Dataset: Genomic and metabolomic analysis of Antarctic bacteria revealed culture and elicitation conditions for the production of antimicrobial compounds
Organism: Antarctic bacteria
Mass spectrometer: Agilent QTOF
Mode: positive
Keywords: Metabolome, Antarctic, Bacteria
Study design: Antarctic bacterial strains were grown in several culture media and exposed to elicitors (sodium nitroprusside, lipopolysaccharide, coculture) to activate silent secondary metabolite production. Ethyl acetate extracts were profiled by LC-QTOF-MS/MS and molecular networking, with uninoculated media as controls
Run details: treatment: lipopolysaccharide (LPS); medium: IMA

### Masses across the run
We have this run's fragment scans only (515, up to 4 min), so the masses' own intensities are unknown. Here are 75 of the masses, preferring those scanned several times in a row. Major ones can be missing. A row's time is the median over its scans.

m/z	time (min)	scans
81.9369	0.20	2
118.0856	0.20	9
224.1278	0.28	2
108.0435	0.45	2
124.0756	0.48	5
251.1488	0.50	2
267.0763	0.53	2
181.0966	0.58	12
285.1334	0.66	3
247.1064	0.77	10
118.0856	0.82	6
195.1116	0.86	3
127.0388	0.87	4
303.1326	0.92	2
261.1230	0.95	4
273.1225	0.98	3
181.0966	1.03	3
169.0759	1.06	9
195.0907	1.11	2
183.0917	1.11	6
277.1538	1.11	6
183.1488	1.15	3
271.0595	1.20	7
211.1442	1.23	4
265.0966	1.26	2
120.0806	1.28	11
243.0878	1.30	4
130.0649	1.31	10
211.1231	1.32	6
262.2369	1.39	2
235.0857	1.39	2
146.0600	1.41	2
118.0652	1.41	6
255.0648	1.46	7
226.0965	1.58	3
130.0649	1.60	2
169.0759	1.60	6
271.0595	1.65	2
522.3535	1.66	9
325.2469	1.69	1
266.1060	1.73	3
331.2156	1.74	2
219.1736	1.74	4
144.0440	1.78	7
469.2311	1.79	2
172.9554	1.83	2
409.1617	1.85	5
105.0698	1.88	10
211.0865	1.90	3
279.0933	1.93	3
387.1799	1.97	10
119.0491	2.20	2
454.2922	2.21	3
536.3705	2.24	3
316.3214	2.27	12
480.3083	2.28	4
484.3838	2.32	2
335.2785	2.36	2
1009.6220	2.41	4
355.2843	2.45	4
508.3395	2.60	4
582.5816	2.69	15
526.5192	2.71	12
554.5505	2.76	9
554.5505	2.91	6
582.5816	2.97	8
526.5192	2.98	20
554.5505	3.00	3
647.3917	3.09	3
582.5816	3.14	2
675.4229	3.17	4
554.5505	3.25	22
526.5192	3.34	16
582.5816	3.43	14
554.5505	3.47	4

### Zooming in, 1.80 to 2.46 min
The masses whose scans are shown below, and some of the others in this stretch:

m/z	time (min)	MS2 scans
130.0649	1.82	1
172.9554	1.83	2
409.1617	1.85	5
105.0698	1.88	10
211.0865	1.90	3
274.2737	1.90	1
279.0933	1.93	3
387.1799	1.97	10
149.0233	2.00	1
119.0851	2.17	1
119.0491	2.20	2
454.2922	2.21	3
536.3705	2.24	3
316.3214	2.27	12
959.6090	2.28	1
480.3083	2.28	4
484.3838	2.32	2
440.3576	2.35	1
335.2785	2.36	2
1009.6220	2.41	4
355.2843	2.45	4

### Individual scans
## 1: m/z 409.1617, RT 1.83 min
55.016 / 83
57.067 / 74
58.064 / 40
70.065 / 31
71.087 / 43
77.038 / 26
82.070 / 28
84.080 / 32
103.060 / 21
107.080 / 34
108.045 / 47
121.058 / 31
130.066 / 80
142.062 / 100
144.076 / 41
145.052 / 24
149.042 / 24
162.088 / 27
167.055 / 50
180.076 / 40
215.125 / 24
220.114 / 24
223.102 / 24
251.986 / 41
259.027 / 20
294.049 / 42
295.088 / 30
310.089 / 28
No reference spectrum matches. No confident formula. By mass alone: 107.080 C3H11N2O2+, 84.080 C5H10N+, 70.065 C4H8N+, 58.064 C3H8N+, 55.016 C3H3O+. Possible markers: 84.080 (lysine or pipecolate immonium), 70.065 (proline immonium).

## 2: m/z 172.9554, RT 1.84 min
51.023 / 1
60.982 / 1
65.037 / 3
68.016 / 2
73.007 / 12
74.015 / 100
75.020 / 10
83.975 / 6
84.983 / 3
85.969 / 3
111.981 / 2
Likely inorganic or metal-containing ion. A better scan would help confirm this. Estimated probability 0.78.

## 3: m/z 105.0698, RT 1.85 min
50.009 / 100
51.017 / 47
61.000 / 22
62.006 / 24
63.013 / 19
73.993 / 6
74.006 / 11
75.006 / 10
The ion is C8H9+. Some main peaks are unassigned, so the spectrum may be mixed.

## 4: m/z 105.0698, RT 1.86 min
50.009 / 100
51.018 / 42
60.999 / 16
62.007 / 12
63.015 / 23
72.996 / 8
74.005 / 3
The ion is C8H9+. Some main peaks are unassigned, so the spectrum may be mixed.

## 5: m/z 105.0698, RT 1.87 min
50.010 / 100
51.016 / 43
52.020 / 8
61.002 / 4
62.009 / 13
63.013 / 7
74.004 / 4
The ion is C8H9+. Some main peaks are unassigned, so the spectrum may be mixed.

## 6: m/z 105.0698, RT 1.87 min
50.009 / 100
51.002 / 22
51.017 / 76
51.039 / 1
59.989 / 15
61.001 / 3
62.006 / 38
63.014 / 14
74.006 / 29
The ion is C8H9+. Some main peaks are unassigned, so the spectrum may be mixed.

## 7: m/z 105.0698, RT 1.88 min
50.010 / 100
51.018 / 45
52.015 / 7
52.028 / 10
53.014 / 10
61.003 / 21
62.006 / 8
The ion is C8H9+. Some main peaks are unassigned, so the spectrum may be mixed.

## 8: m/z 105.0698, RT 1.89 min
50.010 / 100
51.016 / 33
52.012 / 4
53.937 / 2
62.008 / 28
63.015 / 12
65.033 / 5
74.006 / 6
The ion is C8H9+. Some main peaks are unassigned, so the spectrum may be mixed.

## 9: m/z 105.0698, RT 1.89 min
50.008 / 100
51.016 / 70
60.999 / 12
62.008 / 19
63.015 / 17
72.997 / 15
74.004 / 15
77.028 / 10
The ion is C8H9+. Some main peaks are unassigned, so the spectrum may be mixed.

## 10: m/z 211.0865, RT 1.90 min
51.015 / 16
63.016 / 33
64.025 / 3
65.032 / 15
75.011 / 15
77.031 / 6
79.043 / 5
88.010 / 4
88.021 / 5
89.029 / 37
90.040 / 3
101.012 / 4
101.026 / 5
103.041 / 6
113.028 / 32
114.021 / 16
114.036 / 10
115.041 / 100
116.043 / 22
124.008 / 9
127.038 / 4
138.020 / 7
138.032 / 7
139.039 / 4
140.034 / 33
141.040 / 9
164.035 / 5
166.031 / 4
Ion formula probably C13H11N2O+. A better scan would help confirm this. Some main peaks are unassigned, so the spectrum may be mixed.

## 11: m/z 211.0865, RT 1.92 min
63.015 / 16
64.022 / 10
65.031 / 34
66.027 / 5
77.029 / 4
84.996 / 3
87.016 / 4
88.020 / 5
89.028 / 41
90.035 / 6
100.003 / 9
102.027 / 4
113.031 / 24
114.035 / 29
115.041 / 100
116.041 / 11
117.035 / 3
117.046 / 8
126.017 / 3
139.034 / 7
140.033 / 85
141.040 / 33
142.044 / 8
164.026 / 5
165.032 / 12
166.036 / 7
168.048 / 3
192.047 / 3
Ion formula probably C13H11N2O+. A better scan would help confirm this. Some main peaks are unassigned, so the spectrum may be mixed.

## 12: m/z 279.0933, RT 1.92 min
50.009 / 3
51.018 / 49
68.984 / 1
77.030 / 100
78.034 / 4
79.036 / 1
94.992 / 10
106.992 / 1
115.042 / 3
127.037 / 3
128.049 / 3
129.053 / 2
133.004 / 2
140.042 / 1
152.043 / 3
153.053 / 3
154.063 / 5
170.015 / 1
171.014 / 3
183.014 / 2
Ion formula probably C8H15N4O7+. A better scan would help confirm this. Some main peaks are unassigned, so the spectrum may be mixed.

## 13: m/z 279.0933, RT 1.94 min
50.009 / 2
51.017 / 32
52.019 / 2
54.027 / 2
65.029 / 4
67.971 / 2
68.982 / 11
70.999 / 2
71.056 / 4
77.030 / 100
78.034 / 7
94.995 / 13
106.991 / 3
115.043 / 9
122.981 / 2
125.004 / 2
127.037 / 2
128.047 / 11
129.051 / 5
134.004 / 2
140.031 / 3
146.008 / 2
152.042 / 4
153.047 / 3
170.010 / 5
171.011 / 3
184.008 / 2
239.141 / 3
Ion formula probably C18H16OP+. A better scan would help confirm this. Some main peaks are unassigned, so the spectrum may be mixed.

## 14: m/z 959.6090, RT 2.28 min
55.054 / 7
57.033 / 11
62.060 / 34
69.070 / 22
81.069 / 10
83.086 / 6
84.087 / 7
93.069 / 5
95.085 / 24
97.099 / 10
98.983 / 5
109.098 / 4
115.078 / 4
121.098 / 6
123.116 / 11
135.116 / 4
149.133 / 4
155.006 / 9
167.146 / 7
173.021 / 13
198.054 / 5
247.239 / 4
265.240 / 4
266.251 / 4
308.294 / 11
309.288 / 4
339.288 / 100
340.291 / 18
Tentatively the lipid LPE 18:1 (C23H46NO7P, [2M+H]+). Another ion of the same compound would help confirm this. Estimated probability 0.68.
Assigned peaks:
- m/z 308.294 C20H38NO+
- m/z 149.133 C11H17+
- m/z 135.116 C10H15+
- m/z 123.116 C9H15+
- m/z 121.098 C4H13N2O2+
- m/z 98.983 H4O4P+
- m/z 97.099 C7H13+
- m/z 95.085 C7H11+
- m/z 93.069 C7H9+
- m/z 83.086 C6H11+
- m/z 81.069 C6H9+
- m/z 69.070 C5H9+
- m/z 62.060 C2H8NO+
- m/z 57.033 C3H5O+
- m/z 55.054 C4H7+

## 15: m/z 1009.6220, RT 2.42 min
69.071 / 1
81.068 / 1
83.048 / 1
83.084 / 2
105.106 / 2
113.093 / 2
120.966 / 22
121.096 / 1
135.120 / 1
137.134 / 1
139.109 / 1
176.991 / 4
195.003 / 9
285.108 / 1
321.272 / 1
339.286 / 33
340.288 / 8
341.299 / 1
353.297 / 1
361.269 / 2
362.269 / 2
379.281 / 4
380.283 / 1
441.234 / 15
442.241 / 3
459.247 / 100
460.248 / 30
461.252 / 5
Ion formula probably C48H96N2NaO14P2+. Another ion of the same compound would help confirm this. Estimated probability 0.61.

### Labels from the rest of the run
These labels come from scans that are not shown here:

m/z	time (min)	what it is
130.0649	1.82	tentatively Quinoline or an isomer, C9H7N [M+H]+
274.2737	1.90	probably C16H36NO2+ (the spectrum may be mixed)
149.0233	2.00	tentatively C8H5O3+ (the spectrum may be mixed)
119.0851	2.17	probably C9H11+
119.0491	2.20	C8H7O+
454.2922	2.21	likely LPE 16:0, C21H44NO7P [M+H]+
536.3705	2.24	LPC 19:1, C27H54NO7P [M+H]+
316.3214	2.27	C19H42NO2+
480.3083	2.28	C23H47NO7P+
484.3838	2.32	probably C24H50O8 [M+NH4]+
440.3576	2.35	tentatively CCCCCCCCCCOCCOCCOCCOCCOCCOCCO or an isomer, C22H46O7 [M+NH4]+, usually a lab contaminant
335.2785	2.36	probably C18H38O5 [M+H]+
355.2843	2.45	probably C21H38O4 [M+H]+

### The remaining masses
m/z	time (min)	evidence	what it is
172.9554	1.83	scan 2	probably an inorganic or metal-containing ion
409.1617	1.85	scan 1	unassigned
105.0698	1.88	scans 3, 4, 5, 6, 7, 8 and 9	probably C8H9+ (the spectrum may be mixed)
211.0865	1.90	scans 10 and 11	tentatively C13H11N2O+ (the spectrum may be mixed)
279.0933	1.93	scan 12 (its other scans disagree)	tentatively C8H15N4O7+ (the spectrum may be mixed)
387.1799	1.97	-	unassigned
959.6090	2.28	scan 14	tentatively LPE 18:1, C23H46NO7P [2M+H]+
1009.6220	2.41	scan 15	tentatively C48H96N2NaO14P2+